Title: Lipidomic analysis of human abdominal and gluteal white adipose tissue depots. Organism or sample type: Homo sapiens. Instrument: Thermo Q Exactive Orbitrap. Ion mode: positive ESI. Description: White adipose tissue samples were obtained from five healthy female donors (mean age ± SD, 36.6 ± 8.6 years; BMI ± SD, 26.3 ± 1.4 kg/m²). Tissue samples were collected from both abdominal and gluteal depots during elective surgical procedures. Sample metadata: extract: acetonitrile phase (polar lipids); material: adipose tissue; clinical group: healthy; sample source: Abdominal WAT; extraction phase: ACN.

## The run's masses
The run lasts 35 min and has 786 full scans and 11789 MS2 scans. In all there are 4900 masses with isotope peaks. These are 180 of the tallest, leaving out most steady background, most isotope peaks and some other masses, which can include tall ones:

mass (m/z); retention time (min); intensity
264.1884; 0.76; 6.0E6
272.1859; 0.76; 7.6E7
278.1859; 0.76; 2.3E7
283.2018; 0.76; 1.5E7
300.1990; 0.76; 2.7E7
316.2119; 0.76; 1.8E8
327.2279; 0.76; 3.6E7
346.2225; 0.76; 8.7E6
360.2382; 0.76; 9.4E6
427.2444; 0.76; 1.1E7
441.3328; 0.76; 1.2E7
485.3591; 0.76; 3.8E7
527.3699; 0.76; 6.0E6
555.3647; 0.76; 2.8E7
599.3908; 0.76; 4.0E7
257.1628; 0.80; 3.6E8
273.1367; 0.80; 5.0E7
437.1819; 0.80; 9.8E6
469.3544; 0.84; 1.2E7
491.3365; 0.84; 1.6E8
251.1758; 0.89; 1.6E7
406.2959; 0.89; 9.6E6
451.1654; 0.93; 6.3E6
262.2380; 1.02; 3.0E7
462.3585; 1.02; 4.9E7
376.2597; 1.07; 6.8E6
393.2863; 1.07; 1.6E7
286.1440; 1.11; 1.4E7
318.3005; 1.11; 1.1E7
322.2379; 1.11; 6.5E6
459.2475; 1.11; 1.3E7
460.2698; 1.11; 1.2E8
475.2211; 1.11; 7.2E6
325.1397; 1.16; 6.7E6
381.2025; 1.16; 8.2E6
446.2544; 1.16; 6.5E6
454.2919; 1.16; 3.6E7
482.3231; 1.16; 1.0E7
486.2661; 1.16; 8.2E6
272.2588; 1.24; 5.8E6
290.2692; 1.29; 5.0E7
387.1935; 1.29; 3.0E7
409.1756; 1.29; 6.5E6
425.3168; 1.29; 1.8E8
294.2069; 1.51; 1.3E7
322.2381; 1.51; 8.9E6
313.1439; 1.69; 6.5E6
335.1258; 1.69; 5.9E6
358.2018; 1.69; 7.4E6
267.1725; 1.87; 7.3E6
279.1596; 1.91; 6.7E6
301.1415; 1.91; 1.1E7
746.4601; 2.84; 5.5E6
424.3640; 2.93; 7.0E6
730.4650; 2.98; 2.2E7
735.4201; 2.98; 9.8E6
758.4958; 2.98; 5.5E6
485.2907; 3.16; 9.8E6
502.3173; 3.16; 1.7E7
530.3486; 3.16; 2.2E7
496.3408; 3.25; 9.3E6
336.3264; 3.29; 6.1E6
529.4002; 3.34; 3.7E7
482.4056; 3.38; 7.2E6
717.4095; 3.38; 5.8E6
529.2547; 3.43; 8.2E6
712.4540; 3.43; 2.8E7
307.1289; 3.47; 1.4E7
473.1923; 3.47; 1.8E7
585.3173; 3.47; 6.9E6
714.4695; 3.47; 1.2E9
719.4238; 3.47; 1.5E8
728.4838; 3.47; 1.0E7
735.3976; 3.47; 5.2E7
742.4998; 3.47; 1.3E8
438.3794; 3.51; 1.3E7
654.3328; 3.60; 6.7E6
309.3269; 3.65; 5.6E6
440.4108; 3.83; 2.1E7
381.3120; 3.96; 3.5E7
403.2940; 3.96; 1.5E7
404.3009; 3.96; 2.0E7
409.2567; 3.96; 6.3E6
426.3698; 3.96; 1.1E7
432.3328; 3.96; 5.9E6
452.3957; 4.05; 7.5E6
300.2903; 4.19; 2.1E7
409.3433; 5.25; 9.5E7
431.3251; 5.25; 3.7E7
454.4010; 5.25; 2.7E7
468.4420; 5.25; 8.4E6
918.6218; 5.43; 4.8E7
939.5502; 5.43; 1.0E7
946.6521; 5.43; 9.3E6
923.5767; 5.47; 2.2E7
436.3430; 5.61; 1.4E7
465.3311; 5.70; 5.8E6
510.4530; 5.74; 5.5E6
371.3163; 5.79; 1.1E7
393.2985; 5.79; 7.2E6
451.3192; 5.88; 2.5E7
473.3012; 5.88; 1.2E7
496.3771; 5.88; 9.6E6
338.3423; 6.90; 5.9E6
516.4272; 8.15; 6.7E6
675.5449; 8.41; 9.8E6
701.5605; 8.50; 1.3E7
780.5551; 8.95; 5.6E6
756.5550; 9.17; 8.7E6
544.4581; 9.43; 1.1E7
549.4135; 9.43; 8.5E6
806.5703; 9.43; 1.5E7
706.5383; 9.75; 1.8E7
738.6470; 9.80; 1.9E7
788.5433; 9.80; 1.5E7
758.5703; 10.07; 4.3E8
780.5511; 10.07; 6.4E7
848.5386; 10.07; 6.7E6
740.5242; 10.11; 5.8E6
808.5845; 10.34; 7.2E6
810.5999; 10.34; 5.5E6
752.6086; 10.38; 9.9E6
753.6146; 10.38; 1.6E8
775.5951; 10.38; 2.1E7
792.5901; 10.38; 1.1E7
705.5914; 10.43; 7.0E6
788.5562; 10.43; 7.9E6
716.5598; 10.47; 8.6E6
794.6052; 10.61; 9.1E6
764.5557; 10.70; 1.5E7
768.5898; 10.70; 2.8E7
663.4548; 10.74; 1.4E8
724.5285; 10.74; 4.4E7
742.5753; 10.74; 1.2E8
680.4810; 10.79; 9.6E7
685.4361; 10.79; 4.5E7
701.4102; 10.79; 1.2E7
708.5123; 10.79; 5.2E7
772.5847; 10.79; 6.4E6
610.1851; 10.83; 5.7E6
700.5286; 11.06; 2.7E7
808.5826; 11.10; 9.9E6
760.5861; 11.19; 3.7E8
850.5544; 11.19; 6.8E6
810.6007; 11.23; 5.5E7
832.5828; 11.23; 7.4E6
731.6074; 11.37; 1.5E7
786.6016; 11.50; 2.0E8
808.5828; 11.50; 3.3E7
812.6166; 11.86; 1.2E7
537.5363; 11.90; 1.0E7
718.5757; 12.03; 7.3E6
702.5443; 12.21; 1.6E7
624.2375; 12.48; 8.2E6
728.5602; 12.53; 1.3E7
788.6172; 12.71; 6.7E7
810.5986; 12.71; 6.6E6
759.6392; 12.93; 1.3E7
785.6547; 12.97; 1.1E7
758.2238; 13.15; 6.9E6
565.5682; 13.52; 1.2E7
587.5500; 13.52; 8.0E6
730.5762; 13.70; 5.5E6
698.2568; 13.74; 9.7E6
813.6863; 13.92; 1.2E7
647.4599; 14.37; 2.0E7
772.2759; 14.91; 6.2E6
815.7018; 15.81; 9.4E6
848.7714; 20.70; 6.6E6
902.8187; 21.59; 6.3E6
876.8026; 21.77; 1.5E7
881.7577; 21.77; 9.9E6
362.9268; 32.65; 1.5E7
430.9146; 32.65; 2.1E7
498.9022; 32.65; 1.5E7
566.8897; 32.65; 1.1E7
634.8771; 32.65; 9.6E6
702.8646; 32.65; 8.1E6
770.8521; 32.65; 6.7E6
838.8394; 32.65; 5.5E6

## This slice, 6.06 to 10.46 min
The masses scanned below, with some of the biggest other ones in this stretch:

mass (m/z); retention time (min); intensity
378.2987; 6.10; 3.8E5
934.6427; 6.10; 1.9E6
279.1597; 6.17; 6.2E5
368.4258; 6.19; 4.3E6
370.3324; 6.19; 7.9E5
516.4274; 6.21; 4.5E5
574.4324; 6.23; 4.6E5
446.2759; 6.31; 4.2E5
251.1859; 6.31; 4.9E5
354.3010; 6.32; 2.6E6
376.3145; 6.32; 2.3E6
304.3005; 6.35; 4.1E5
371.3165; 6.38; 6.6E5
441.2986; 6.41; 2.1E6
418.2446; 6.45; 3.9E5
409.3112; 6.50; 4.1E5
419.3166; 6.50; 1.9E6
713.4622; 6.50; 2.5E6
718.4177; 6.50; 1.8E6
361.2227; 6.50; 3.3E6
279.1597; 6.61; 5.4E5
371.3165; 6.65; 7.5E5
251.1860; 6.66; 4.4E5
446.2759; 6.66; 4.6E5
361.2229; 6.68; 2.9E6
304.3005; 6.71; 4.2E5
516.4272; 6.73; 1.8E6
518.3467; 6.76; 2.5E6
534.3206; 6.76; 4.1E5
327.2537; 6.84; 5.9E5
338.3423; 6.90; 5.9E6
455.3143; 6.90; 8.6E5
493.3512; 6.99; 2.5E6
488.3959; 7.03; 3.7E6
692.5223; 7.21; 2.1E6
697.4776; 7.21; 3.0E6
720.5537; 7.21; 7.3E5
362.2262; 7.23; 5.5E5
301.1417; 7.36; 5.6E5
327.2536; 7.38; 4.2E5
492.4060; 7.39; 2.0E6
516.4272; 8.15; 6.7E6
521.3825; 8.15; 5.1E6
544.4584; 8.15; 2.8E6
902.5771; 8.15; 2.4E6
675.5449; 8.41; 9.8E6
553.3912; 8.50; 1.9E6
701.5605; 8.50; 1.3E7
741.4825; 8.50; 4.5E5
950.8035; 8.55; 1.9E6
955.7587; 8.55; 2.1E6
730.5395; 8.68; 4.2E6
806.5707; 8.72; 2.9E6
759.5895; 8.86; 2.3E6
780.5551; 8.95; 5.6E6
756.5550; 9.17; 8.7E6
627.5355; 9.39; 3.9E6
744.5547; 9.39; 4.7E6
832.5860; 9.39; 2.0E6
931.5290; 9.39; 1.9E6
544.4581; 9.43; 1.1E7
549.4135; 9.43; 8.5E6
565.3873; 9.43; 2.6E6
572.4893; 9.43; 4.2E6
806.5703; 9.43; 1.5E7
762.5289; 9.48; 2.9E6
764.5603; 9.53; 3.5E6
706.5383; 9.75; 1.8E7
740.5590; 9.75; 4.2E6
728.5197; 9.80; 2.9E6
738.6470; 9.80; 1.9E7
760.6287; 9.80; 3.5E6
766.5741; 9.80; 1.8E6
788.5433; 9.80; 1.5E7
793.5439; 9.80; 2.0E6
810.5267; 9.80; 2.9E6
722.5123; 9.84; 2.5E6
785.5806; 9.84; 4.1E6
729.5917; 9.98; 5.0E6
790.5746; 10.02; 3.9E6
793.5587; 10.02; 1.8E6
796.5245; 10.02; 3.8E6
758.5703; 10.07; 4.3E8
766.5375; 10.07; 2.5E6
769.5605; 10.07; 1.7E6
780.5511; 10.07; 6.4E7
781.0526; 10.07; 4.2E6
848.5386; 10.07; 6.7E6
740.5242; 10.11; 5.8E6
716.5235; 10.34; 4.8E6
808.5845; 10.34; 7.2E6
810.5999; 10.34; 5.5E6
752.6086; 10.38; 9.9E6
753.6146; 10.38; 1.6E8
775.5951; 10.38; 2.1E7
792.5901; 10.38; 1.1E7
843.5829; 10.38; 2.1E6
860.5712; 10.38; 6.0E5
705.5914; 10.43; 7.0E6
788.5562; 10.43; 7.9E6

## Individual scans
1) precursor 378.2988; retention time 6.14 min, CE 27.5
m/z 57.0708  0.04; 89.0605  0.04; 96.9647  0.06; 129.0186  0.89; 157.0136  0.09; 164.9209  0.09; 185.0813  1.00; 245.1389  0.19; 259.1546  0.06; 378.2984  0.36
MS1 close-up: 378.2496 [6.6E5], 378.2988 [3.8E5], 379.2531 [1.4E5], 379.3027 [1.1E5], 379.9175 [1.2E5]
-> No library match. No confident formula. Low-mass fragments fit 157.0136 C6H5O5+, 129.0186 C5H5O4+. The spectrum may be mixed.

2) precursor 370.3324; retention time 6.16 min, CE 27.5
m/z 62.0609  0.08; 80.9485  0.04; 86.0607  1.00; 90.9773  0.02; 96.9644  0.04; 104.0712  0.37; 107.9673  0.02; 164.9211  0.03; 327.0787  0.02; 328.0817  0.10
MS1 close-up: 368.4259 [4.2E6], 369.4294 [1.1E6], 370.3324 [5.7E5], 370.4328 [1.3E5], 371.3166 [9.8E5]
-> C22H44NO3+; most likely C22H43NO3 as [M+H]+. No structure assigned.
Candidates for C22H43NO3 [M+H]+, with the chance of each: N-Stearoyl GABA, CCCCCCCCCCCCCCCCCC(=O)NCCCC(=O)O 24%; none of these 76%
Peaks: m/z 104.0712 C4H10NO2+; m/z 86.0607 C4H8NO+; m/z 62.0609 C2H8NO+

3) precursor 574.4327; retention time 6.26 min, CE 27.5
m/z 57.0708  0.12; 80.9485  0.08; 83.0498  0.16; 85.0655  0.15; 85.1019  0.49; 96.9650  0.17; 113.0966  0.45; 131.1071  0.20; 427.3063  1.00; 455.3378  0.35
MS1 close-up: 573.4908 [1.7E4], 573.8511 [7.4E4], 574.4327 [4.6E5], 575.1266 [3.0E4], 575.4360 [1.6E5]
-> C31H60NO8+; most likely C31H56O8 as [M+NH4]+. No structure assigned.
Candidates for C31H56O8 [M+NH4]+, with the chance of each: CCCCCCC(=O)OCC(COC(=O)CCCC)(COC(=O)CCCCCC)COC(=O)CCCCCC (in silico) 21%; none of these 79%
Peaks: m/z 455.3378 C26H47O6+; m/z 427.3063 C24H43O6+; m/z 131.1071 C7H15O2+; m/z 113.0966 C7H13O+; m/z 85.1019 C6H13+; m/z 85.0655 C5H9O+; m/z 83.0498 C5H7O+; m/z 57.0708 C4H9+

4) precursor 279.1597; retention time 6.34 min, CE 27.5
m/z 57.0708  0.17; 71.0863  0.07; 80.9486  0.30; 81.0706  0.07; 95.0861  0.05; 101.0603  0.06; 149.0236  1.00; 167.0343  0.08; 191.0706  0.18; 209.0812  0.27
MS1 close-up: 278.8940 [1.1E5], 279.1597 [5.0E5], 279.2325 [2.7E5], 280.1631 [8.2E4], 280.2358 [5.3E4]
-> C16H23O4+; most likely C16H22O4 as [M+H]+. No structure assigned. Likely class: Benzene and substituted derivatives.
Candidates for C16H22O4 [M+H]+, with the chance of each: 2-O-pentan-2-yl 1-O-propyl benzene-1,2-dicarboxylate, CCCOC(=O)c1ccccc1C(=O)OC(C)CCC 6%; Dibutyl phthalate, CCCCOC(=O)c1ccccc1C(=O)OCCCC 4%; Diisobutyl phthalate, CC(C)COC(=O)c1ccccc1C(=O)OCC(C)C 3%; none of these 87%
Peaks: m/z 209.0812 C11H13O4+; m/z 191.0706 C11H11O3+; m/z 167.0343 C8H7O4+; m/z 149.0236 C8H5O3+; m/z 101.0603 C5H9O2+; m/z 95.0861 C7H11+; m/z 81.0706 C6H9+; m/z 71.0863 C5H11+; m/z 57.0708 C4H9+

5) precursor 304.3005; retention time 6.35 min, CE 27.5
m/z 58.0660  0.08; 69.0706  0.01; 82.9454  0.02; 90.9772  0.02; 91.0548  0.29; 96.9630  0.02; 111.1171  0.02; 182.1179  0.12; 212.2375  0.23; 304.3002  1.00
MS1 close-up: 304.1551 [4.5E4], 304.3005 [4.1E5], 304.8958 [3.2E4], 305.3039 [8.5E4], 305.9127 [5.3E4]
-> Benzododecinium, CCCCCCCCCCCC[N+](C)(C)Cc1ccccc1 or a close isomer (C21H38N, [M]+). Likely class: Benzene and substituted derivatives.
Peaks: m/z 304.3002 C21H38N+ (precursor); m/z 212.2375 C14H30N+; m/z 111.1171 C8H15+; m/z 91.0548 C7H7+; m/z 58.0660 C3H8N+

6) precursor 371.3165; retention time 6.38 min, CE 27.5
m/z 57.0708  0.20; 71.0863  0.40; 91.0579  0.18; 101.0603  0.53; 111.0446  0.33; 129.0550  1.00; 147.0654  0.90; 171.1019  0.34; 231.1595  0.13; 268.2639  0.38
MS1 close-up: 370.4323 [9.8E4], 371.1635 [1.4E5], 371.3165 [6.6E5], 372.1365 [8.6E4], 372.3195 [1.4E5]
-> Formula C22H42O4, ion [M+H]+. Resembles Di(2-ethylhexyl) adipate (CCC(CCCC)COC(=O)CCCCC(=O)OCC(CC)CCCC) but not peak for peak; possibly an isomer. Class: Lipids and lipid-like molecules / Fatty Acyls.
Peaks: m/z 147.0654 C6H11O4+; m/z 129.0550 C6H9O3+; m/z 111.0446 C6H7O2+; m/z 101.0603 C5H9O2+; m/z 71.0863 C5H11+; m/z 57.0708 C4H9+

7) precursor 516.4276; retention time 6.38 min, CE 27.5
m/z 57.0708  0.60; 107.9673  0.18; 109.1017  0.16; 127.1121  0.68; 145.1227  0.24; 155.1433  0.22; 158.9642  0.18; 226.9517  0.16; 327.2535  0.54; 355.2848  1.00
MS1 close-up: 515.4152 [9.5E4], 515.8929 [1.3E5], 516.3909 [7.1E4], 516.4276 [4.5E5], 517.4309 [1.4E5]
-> C29H58NO6+; most likely C29H54O6 as [M+NH4]+. No structure assigned. Likely class: Glycerolipids.
Peaks: m/z 355.2848 C21H39O4+; m/z 327.2535 C19H35O4+; m/z 155.1433 C10H19O+; m/z 145.1227 C8H17O2+; m/z 127.1121 C8H15O+; m/z 109.1017 C8H13+; m/z 57.0708 C4H9+

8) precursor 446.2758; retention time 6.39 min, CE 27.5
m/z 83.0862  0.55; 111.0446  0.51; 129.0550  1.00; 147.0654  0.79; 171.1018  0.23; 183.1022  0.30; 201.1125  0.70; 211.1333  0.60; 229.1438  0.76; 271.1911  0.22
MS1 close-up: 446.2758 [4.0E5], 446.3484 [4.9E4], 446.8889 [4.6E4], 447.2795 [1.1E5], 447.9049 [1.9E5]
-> C22H40NO8+; most likely C22H36O8 as [M+NH4]+. No structure assigned.
Candidates for C22H36O8 [M+NH4]+, with the chance of each: O=C1CCCCC(=O)OCCCCOC(=O)CCCCC(=O)OCCCCCCO1 (in silico) 9%; CC1(C)COC(=O)CCCCC(=O)OCC(C)(C)COC(=O)CCCCC(=O)OC1 4%; O=C1CCCCCCC(=O)OCCCCOC(=O)CCCCC(=O)OCCCCO1 (in silico) 3%; none of these 84%
Peaks: m/z 271.1911 C15H27O4+; m/z 229.1438 C12H21O4+; m/z 211.1333 C12H19O3+; m/z 201.1125 C10H17O4+; m/z 183.1022 C10H15O3+; m/z 171.1018 C9H15O3+; m/z 147.0654 C6H11O4+; m/z 129.0550 C6H9O3+; m/z 111.0446 C6H7O2+; m/z 83.0862 C6H11+

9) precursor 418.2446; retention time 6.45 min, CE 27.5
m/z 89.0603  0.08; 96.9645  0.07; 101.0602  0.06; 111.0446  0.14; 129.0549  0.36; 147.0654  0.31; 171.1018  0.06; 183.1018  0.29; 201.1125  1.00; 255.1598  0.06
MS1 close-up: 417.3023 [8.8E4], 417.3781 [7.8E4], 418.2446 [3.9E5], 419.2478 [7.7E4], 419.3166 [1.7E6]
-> Ion formula C20H36NO8+; adduct and structure open.
Peaks: m/z 255.1598 C14H23O4+; m/z 201.1125 C10H17O4+; m/z 183.1018 C10H15O3+; m/z 171.1018 C9H15O3+; m/z 147.0654 C6H11O4+; m/z 129.0549 C6H9O3+; m/z 111.0446 C6H7O2+; m/z 101.0602 C5H9O2+; m/z 89.0603 C4H9O2+

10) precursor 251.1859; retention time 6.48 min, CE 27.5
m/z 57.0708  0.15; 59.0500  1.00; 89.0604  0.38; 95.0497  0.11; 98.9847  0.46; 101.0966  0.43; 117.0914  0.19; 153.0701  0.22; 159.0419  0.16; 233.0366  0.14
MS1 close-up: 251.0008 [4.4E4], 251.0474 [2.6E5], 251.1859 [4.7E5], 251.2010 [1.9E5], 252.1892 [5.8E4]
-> C12H27O5+; most likely C12H26O5 as [M+H]+. No structure assigned.
Peaks: m/z 117.0914 C6H13O2+; m/z 101.0966 C6H13O+; m/z 95.0497 C6H7O+; m/z 89.0604 C4H9O2+; m/z 59.0500 C3H7O+; m/z 57.0708 C4H9+

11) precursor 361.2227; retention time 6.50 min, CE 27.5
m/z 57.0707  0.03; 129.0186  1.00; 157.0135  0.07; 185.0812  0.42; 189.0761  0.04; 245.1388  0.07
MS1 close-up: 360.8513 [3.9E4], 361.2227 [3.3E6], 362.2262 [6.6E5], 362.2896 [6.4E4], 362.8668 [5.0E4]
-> Neutral formula C18H32O7 ([M+H]+); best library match Tributyl citrate, SMILES C(CCC)OC(=O)CC(O)(CC(=O)OCCCC)C(=O)OCCCC. (Organic acids and derivatives / Carboxylic acids and derivatives).
Peaks: m/z 185.0812 C9H13O4+; m/z 157.0135 C6H5O5+; m/z 129.0186 C5H5O4+; m/z 57.0707 C4H9+ (*CCCC)

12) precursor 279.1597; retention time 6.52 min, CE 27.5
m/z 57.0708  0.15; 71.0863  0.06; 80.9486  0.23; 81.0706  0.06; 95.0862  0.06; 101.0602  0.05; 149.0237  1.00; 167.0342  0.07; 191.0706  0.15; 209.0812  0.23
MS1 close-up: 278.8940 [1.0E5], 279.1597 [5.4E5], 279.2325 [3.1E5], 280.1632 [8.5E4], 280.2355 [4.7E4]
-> C16H23O4+; most likely C16H22O4 as [M+H]+. No structure assigned. Likely class: Benzene and substituted derivatives.
Candidates for C16H22O4 [M+H]+, with the chance of each: 2-O-pentan-2-yl 1-O-propyl benzene-1,2-dicarboxylate, CCCOC(=O)c1ccccc1C(=O)OC(C)CCC 6%; Dibutyl phthalate, CCCCOC(=O)c1ccccc1C(=O)OCCCC 4%; Diisobutyl phthalate, CC(C)COC(=O)c1ccccc1C(=O)OCC(C)C 3%; none of these 87%
Peaks: m/z 209.0812 C11H13O4+; m/z 191.0706 C11H11O3+; m/z 167.0342 C8H7O4+; m/z 149.0237 C8H5O3+; m/z 101.0602 C5H9O2+; m/z 95.0862 C7H11+; m/z 81.0706 C6H9+; m/z 71.0863 C5H11+; m/z 57.0708 C4H9+

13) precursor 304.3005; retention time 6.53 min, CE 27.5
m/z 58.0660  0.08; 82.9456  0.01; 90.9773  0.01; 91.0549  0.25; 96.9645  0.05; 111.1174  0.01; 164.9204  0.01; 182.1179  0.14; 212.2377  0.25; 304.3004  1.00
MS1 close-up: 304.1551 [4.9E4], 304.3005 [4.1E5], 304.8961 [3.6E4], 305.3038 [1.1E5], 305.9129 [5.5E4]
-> Benzododecinium, CCCCCCCCCCCC[N+](C)(C)Cc1ccccc1 or a close isomer (C21H38N, [M]+). Likely class: Benzene and substituted derivatives.
Peaks: m/z 304.3004 C21H38N+ (precursor); m/z 212.2377 C14H30N+; m/z 111.1174 C8H15+; m/z 91.0549 C7H7+; m/z 58.0660 C3H8N+

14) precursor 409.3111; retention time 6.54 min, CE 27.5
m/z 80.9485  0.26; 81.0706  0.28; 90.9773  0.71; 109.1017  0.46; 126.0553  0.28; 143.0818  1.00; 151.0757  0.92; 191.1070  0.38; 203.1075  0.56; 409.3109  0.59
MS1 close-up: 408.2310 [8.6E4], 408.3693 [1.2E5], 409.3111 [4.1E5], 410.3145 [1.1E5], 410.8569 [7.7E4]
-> Ion formula probably C28H41O2+. This spectrum alone may not be enough to confirm it.
Peaks: m/z 409.3109 C28H41O2+ (precursor); m/z 203.1075 C13H15O2+; m/z 191.1070 C12H15O2+; m/z 151.0757 C9H11O2+; m/z 109.1017 C8H13+; m/z 81.0706 C6H9+

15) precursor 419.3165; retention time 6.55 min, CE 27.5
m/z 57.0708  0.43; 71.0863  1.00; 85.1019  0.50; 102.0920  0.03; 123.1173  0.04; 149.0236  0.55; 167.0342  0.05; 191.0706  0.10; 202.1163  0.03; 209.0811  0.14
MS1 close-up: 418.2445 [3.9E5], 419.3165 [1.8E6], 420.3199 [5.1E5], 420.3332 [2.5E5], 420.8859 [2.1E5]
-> Formula C26H42O4 ([M+H]+), rings plus double bonds: 6. No structure assigned.
Peaks: m/z 209.0811 C11H13O4+; m/z 191.0706 C11H11O3+; m/z 167.0342 C8H7O4+; m/z 149.0236 C8H5O3+; m/z 85.1019 C6H13+; m/z 71.0863 C5H11+; m/z 57.0708 C4H9+

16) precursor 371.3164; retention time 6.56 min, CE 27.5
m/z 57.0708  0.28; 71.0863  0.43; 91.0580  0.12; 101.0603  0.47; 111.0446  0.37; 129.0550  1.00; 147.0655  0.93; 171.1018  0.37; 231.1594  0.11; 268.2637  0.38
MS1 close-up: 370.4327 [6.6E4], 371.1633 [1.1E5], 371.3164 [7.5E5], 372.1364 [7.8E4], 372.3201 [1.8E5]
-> Tentative: Di(2-ethylhexyl) adipate (C22H42O4, [M+H]+), CCCCC(CC)COC(=O)CCCCC(=O)OCC(CC)CCCC, or a close isomer. Belongs to Lipids and lipid-like molecules / Fatty Acyls.
Peaks: m/z 147.0655 C6H11O4+; m/z 129.0550 C6H9O3+; m/z 111.0446 C6H7O2+; m/z 101.0603 C5H9O2+; m/z 71.0863 C5H11+; m/z 57.0708 C4H9+

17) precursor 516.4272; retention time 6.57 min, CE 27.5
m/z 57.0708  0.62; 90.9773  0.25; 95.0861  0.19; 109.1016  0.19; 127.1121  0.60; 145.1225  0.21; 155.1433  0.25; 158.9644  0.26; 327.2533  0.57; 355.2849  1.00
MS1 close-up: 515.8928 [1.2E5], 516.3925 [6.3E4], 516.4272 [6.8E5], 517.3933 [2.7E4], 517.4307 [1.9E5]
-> C29H58NO6+; most likely C29H54O6 as [M+NH4]+. No structure assigned. Likely class: Glycerolipids.
Peaks: m/z 355.2849 C21H39O4+; m/z 155.1433 C10H19O+; m/z 145.1225 C8H17O2+; m/z 127.1121 C8H15O+; m/z 109.1016 C8H13+; m/z 95.0861 C7H11+; m/z 57.0708 C4H9+

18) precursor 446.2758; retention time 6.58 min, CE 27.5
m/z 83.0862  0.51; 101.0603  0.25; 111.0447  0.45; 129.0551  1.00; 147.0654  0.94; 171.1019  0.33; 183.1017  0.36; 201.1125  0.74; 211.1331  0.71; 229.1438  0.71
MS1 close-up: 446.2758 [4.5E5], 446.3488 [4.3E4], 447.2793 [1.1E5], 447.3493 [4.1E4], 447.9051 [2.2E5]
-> C22H40NO8+; most likely C22H36O8 as [M+NH4]+. No structure assigned.
Candidates for C22H36O8 [M+NH4]+, with the chance of each: O=C1CCCCC(=O)OCCCCOC(=O)CCCCC(=O)OCCCCCCO1 (in silico) 9%; CC1(C)COC(=O)CCCCC(=O)OCC(C)(C)COC(=O)CCCCC(=O)OC1 4%; O=C1CCCCCCC(=O)OCCCCOC(=O)CCCCC(=O)OCCCCO1 (in silico) 3%; none of these 84%
Peaks: m/z 229.1438 C12H21O4+; m/z 211.1331 C12H19O3+; m/z 201.1125 C10H17O4+; m/z 183.1017 C10H15O3+; m/z 171.1019 C9H15O3+; m/z 147.0654 C6H11O4+; m/z 129.0551 C6H9O3+; m/z 111.0447 C6H7O2+; m/z 101.0603 C5H9O2+; m/z 83.0862 C6H11+

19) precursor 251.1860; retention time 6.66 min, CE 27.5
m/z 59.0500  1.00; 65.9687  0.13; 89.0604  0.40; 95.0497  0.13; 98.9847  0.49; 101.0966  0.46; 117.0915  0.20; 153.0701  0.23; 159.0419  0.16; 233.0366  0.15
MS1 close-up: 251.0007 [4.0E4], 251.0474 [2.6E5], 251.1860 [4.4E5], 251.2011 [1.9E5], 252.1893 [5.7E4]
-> C12H27O5+; most likely C12H26O5 as [M+H]+. No structure assigned.
Peaks: m/z 117.0915 C6H13O2+; m/z 101.0966 C6H13O+; m/z 95.0497 C6H7O+; m/z 89.0604 C4H9O2+; m/z 59.0500 C3H7O+

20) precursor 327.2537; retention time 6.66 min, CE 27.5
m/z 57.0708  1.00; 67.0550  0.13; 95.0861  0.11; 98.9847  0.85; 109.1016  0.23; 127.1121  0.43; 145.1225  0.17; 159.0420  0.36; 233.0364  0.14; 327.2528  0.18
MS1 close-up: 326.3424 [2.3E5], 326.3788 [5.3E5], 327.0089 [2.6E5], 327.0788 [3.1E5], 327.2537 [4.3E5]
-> Ion formula C19H35O4+; adduct and structure open. May be an in-source fragment.
Peaks: m/z 327.2528 C19H35O4+ (precursor); m/z 145.1225 C8H17O2+; m/z 127.1121 C8H15O+; m/z 109.1016 C8H13+; m/z 95.0861 C7H11+; m/z 67.0550 C5H7+; m/z 57.0708 C4H9+

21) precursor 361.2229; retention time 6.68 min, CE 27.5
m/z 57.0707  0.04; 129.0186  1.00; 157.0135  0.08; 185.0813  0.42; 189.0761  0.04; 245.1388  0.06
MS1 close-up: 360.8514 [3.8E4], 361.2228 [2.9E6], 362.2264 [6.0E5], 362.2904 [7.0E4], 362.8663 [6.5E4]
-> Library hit: Tributyl citrate; C18H32O7; [M+H]+; CCCCOC(=O)CC(O)(CC(=O)OCCCC)C(=O)OCCCC. Compound class: Organic acids and derivatives / Carboxylic acids and derivatives.
Peaks: m/z 185.0813 C9H13O4+; m/z 157.0135 C6H5O5+; m/z 129.0186 C5H5O4+; m/z 57.0707 C4H9+ (*CCCC)

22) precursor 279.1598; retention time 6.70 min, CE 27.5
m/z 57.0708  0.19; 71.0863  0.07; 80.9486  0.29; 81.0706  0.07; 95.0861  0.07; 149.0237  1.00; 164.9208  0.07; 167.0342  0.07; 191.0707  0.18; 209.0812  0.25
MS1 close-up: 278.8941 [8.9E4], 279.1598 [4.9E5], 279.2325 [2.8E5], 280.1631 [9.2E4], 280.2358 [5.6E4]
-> C16H23O4+; most likely C16H22O4 as [M+H]+. No structure assigned. Likely class: Benzene and substituted derivatives.
Candidates for C16H22O4 [M+H]+, with the chance of each: 2-O-pentan-2-yl 1-O-propyl benzene-1,2-dicarboxylate, CCCOC(=O)c1ccccc1C(=O)OC(C)CCC 6%; Dibutyl phthalate, CCCCOC(=O)c1ccccc1C(=O)OCCCC 4%; Diisobutyl phthalate, CC(C)COC(=O)c1ccccc1C(=O)OCC(C)C 3%; none of these 87%
Peaks: m/z 209.0812 C11H13O4+; m/z 191.0707 C11H11O3+; m/z 167.0342 C8H7O4+; m/z 149.0237 C8H5O3+; m/z 95.0861 C7H11+; m/z 81.0706 C6H9+; m/z 71.0863 C5H11+; m/z 57.0708 C4H9+

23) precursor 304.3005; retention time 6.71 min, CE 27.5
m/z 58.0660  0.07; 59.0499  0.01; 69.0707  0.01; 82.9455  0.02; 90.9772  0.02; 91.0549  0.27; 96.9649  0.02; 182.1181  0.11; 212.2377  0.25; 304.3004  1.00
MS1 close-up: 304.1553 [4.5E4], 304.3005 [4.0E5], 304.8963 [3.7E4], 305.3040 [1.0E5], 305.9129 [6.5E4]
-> Benzododecinium, CCCCCCCCCCCC[N+](C)(C)Cc1ccccc1 or a close isomer (C21H38N, [M]+). Likely class: Benzene and substituted derivatives.
Peaks: m/z 304.3004 C21H38N+ (precursor); m/z 212.2377 C14H30N+; m/z 91.0549 C7H7+; m/z 58.0660 C3H8N+

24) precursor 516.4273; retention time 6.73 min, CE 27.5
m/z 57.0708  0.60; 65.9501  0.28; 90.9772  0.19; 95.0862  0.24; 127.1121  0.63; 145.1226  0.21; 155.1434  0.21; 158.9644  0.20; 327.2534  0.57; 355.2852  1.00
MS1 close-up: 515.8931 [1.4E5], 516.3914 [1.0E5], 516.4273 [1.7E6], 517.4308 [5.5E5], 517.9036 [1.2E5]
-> C29H58NO6+; most likely C29H54O6 as [M+NH4]+. No structure assigned. Likely class: Glycerolipids.
Peaks: m/z 355.2852 C21H39O4+; m/z 327.2534 C19H35O4+; m/z 155.1434 C10H19O+; m/z 145.1226 C8H17O2+; m/z 127.1121 C8H15O+; m/z 95.0862 C7H11+; m/z 57.0708 C4H9+

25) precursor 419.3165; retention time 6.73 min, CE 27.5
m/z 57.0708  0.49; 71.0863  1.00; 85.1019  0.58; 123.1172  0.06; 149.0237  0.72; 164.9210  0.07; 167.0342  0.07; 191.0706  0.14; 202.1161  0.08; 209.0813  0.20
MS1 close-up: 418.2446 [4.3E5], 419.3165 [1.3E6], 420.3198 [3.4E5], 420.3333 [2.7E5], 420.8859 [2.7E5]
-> Formula only (level 4): C26H42O4, [M+H]+.
Peaks: m/z 209.0813 C11H13O4+; m/z 191.0706 C11H11O3+; m/z 167.0342 C8H7O4+; m/z 149.0237 C8H5O3+; m/z 123.1172 C9H15+; m/z 85.1019 C6H13+; m/z 71.0863 C5H11+; m/z 57.0708 C4H9+

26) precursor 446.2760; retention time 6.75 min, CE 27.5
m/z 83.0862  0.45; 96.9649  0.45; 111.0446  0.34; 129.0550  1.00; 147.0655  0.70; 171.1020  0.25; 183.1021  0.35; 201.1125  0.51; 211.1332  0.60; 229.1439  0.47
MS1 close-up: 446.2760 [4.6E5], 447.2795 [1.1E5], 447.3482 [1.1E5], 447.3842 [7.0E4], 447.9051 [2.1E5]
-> C22H40NO8+; most likely C22H36O8 as [M+NH4]+. No structure assigned.
Candidates for C22H36O8 [M+NH4]+, with the chance of each: O=C1CCCCC(=O)OCCCCOC(=O)CCCCC(=O)OCCCCCCO1 (in silico) 9%; CC1(C)COC(=O)CCCCC(=O)OCC(C)(C)COC(=O)CCCCC(=O)OC1 4%; O=C1CCCCCCC(=O)OCCCCOC(=O)CCCCC(=O)OCCCCO1 (in silico) 3%; none of these 84%
Peaks: m/z 229.1439 C12H21O4+; m/z 211.1332 C12H19O3+; m/z 201.1125 C10H17O4+; m/z 183.1021 C10H15O3+; m/z 171.1020 C9H15O3+; m/z 147.0655 C6H11O4+; m/z 129.0550 C6H9O3+; m/z 111.0446 C6H7O2+; m/z 83.0862 C6H11+

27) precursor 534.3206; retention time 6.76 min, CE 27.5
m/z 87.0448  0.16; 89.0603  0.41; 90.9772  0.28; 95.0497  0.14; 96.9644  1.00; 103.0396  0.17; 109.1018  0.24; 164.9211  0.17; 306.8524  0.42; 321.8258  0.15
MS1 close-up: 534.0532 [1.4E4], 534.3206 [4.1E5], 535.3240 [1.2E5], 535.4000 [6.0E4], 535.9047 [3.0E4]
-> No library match. No confident formula. Low-mass fragments fit 109.1018 C8H13+, 103.0396 C4H7O3+, 95.0497 C6H7O+, 89.0603 C4H9O2+, 87.0448 C4H7O2+.

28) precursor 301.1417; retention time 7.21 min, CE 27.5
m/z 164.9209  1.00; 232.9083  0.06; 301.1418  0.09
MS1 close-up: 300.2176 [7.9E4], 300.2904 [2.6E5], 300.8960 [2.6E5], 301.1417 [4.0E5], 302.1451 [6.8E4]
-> Ion formula C16H22NaO4+; adduct and structure open. Another ion of the same compound would help confirm this. Some main peaks are unassigned, so the spectrum may be mixed. The spectrum may be mixed.

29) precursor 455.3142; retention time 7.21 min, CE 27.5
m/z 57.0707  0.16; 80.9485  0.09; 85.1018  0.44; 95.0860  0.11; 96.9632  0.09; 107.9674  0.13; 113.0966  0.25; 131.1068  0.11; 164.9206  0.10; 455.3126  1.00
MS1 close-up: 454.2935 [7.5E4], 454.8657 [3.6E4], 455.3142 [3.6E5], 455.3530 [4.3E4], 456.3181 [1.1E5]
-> C27H44NaO4+; most likely C27H44O4 as [M+Na]+. No structure assigned. Likely class: Benzene and substituted derivatives. A better scan would help confirm this.
Candidates for C27H44O4 [M+Na]+, with the chance of each: 2-O-decyl 1-O-nonyl benzene-1,2-dicarboxylate, CCCCCCCCCCOC(=O)c1ccccc1C(=O)OCCCCCCCCC 11%; CC(C)CCCCCCCOC(=O)c1ccccc1C(=O)OCCCCCCC(C)C 5%; 2-O-(8-methylnonyl) 1-O-nonyl benzene-1,2-dicarboxylate, CCCCCCCCCOC(=O)c1ccccc1C(=O)OCCCCCCCC(C)C 3%; none of these 81%
Peaks: m/z 455.3126 C27H44NaO4+ (precursor); m/z 131.1068 C7H15O2+; m/z 113.0966 C7H13O+; m/z 95.0860 C7H11+; m/z 85.1018 C6H13+; m/z 57.0707 C4H9+

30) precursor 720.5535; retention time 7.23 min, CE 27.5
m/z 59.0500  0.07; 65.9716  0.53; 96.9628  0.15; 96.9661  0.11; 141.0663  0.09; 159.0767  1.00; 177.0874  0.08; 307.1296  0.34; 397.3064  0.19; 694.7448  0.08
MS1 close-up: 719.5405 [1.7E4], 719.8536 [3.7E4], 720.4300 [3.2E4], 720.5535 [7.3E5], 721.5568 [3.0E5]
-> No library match. No confident formula. Low-mass fragments fit 159.0767 C6H11N2O3+, 141.0663 C6H9N2O2+.

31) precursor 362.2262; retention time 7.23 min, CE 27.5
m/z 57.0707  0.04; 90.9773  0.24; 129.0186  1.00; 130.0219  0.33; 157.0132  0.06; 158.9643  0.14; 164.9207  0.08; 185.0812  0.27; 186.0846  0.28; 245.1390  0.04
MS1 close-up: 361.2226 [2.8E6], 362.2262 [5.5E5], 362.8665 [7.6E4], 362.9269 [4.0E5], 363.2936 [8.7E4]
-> Likely Tributyl citrate, CCCCOC(=O)CC(O)(CC(=O)OCCCC)C(=O)OCCCC (C18H32O7, [M+H]+). Likely class: Carboxylic acids and derivatives. What was isolated is the M+1 isotope of that ion.

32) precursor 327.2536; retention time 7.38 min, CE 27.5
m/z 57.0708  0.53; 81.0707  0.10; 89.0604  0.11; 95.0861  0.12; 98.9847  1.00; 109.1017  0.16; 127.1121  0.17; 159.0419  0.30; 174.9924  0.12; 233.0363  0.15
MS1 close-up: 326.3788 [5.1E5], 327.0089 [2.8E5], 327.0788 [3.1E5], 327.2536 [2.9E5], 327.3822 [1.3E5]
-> Ion formula probably C19H35O4+. May be an in-source fragment. The spectrum may be mixed.

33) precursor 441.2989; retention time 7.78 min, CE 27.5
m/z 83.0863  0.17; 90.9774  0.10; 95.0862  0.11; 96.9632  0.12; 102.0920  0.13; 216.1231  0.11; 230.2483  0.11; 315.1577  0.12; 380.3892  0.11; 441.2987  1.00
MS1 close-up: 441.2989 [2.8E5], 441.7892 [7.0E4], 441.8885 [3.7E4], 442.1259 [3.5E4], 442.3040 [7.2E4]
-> This mass peaks at the same time as that of scan 15, and together they fit one molecule, C26H42O4, as [M+H]+ there and [M+Na]+ here. [M+Na]+ of C26H42O4; probably Diisononyl phthalate, CC(C)CCCCCCOC(=O)c1ccccc1C(=O)OCCCCCCC(C)C or a near isomer. Likely class: Benzene and substituted derivatives. A better scan would help confirm this.
Peaks: m/z 441.2987 C26H42NaO4+ (precursor); m/z 315.1577 C17H24NaO4+; m/z 95.0862 C7H11+; m/z 83.0863 C6H11+

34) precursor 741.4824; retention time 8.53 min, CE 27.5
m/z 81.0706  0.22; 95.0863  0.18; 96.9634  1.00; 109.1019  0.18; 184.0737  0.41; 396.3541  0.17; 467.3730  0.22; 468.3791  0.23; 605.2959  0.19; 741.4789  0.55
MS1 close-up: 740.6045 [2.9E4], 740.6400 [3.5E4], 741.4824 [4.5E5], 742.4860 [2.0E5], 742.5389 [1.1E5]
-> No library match. No confident formula. Low-mass fragments fit 109.1019 C8H13+, 95.0863 C7H11+, 81.0706 C6H9+.

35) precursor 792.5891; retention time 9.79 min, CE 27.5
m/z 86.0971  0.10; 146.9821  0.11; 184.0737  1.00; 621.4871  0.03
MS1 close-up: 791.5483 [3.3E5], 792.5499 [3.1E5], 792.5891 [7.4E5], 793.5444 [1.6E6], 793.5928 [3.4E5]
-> Likely the lipid PC O-38:6 (C46H82NO7P, [M+H]+).
Peaks: m/z 184.0737 C5H15NO4P+; m/z 86.0971 C5H12N+

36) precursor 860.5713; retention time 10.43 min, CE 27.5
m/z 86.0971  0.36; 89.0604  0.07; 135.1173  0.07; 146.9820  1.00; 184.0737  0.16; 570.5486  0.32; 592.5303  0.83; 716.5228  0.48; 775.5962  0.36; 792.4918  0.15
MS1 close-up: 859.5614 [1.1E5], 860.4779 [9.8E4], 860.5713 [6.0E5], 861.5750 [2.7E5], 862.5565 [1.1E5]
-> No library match. No confident formula. Low-mass fragments fit 135.1173 C10H15+, 89.0604 C4H9O2+, 86.0971 C5H12N+.

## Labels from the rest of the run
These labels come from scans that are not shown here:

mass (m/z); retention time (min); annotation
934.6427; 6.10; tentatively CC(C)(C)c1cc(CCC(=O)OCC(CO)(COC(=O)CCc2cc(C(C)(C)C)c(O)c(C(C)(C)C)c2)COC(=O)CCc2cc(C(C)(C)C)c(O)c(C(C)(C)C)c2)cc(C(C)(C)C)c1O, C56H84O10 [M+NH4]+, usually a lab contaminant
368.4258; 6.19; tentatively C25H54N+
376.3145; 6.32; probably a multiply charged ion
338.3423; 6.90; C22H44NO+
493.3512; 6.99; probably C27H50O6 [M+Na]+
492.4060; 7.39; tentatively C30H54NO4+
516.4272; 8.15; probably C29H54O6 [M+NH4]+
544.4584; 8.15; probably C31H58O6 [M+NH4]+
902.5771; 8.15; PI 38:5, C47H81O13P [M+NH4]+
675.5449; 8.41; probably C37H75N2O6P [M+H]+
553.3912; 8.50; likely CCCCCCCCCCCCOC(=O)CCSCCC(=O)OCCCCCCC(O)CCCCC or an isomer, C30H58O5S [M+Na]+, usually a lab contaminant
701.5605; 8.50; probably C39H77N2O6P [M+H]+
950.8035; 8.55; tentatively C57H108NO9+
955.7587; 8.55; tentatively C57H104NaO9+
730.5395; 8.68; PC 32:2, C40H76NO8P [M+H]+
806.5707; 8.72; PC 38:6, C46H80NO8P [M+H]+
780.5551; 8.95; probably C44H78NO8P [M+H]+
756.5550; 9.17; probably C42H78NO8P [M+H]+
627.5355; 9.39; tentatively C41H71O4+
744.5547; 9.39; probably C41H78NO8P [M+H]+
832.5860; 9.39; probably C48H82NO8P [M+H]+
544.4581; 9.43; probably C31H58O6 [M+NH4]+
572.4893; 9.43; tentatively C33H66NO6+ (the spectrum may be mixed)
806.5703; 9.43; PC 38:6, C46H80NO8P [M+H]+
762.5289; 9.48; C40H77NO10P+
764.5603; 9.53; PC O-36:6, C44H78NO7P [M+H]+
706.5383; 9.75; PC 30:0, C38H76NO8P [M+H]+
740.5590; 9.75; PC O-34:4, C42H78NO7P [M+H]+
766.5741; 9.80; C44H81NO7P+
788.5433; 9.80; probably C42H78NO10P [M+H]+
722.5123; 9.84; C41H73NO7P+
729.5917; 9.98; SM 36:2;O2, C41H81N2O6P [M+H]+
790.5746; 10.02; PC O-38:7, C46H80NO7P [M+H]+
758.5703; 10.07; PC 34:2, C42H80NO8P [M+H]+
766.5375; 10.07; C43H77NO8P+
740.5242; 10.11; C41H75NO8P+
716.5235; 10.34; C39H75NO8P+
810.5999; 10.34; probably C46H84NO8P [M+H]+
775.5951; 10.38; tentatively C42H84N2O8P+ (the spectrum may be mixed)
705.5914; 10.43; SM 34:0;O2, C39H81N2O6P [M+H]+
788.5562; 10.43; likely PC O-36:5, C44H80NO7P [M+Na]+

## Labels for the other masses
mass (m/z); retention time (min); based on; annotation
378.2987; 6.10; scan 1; not assigned
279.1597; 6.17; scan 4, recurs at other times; probably C16H22O4 [M+H]+ (perhaps background, or a peak's tail)
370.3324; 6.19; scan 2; probably C22H43NO3 [M+H]+
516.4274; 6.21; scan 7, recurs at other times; probably C29H54O6 [M+NH4]+ (perhaps background, or a peak's tail)
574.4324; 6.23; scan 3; probably C31H56O8 [M+NH4]+
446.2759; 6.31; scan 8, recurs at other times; probably C22H36O8 [M+NH4]+ (perhaps background, or a peak's tail)
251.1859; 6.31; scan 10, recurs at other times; probably C12H26O5 [M+H]+ (perhaps background, or a peak's tail)
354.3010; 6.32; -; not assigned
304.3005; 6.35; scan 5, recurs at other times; Benzododecinium or an isomer, C21H38N [M]+, usually a lab contaminant (perhaps background, or a peak's tail)
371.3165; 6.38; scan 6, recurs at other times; tentatively Di(2-ethylhexyl) adipate or an isomer, C22H42O4 [M+H]+, usually a lab contaminant (perhaps background, or a peak's tail)
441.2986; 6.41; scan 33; likely Diisononyl phthalate or an isomer, C26H42O4 [M+Na]+, usually a lab contaminant
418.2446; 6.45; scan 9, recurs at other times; C20H36NO8+ (perhaps background, or a peak's tail)
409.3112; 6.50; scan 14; tentatively C28H41O2+
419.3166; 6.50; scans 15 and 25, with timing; probably [M+H]+ of the molecule that gives 441.2986 (likely Diisononyl phthalate or an isomer), usually a lab contaminant
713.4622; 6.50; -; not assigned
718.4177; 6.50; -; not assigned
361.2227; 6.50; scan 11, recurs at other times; putatively Tributyl citrate, C18H32O7 [M+H]+, usually a lab contaminant (perhaps background, or a peak's tail)
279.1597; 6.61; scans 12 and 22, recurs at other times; probably C16H22O4 [M+H]+ (perhaps background, or a peak's tail)
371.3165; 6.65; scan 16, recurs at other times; tentatively Di(2-ethylhexyl) adipate or an isomer, C22H42O4 [M+H]+, usually a lab contaminant (perhaps background, or a peak's tail)
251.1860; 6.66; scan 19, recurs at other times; probably C12H26O5 [M+H]+ (perhaps background, or a peak's tail)
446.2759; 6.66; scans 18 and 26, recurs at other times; probably C22H36O8 [M+NH4]+ (perhaps background, or a peak's tail)
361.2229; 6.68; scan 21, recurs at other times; putatively Tributyl citrate, C18H32O7 [M+H]+, usually a lab contaminant (perhaps background, or a peak's tail)
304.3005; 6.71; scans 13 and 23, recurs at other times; Benzododecinium or an isomer, C21H38N [M]+, usually a lab contaminant (perhaps background, or a peak's tail)
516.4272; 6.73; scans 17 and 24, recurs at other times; probably C29H54O6 [M+NH4]+ (perhaps background, or a peak's tail)
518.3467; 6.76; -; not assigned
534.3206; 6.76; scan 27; not assigned
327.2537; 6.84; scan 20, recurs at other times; probably C19H35O4+ (perhaps background, or a peak's tail)
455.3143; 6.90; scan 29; probably C27H44O4 [M+Na]+
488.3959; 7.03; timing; probably [M+NH4]+ of the molecule that gives 493.3512 (C27H50O6)
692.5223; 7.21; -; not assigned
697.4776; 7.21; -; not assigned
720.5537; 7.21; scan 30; not assigned
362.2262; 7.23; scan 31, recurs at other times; perhaps an isotope peak of C18H33O7+ (perhaps background, or a peak's tail)
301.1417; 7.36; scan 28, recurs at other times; probably C16H22NaO4+ (the spectrum may be mixed) (perhaps background, or a peak's tail)
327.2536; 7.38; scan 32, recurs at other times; tentatively C19H35O4+ (the spectrum may be mixed) (perhaps background, or a peak's tail)
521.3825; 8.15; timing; probably [M+Na]+ of the molecule that gives 516.4272 (C29H54O6)
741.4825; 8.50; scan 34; not assigned
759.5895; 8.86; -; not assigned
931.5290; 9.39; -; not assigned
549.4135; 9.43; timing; probably [M+Na]+ of the molecule that gives 544.4581 (C31H58O6)
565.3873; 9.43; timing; probably [M+K]+ of the molecule that gives 544.4581 (C31H58O6)
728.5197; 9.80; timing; probably [M+Na]+ of the molecule that gives 706.5383 (PC 30:0)
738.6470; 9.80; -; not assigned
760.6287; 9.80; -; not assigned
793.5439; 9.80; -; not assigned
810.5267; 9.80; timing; probably [M+Na]+ of the molecule that gives 788.5433 (C42H78NO10P)
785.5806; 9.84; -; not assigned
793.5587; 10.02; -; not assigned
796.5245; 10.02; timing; probably [M+K]+ of the molecule that gives 758.5703 (PC 34:2)
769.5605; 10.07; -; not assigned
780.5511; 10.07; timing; probably [M+Na]+ of the molecule that gives 758.5703 (PC 34:2)
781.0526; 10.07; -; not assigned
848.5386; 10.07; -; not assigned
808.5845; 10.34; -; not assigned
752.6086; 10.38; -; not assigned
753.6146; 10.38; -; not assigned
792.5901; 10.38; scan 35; likely PC O-38:6, C46H82NO7P [M+H]+
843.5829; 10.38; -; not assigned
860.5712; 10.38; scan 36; not assigned

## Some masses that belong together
- At 6.41 min, 2 masses probably come from one molecule, likely Diisononyl phthalate or an isomer (C26H42O4), usually a lab contaminant: 441.2986 [M+Na]+ and 419.3166 [M+H]+.
- At 6.99 min, 2 masses probably come from one molecule, C27H50O6: 493.3512 [M+Na]+ and 488.3959 [M+NH4]+.
- At 8.15 min, 2 masses probably come from one molecule, C29H54O6: 516.4272 [M+NH4]+ and 521.3825 [M+Na]+.
- At 9.43 min, 3 masses probably come from one molecule, C31H58O6: 544.4581 [M+NH4]+, 549.4135 [M+Na]+ and 565.3873 [M+K]+.
- At 9.75 min, 2 masses probably come from one molecule, PC 30:0 (C38H76NO8P): 706.5383 [M+H]+ and 728.5197 [M+Na]+.
- At 9.80 min, 2 masses probably come from one molecule, C42H78NO10P: 788.5433 [M+H]+ and 810.5267 [M+Na]+.
- At 10.07 min, 3 masses probably come from one molecule, PC 34:2 (C42H80NO8P): 758.5703 [M+H]+, 780.5511 [M+Na]+ and 796.5245 [M+K]+.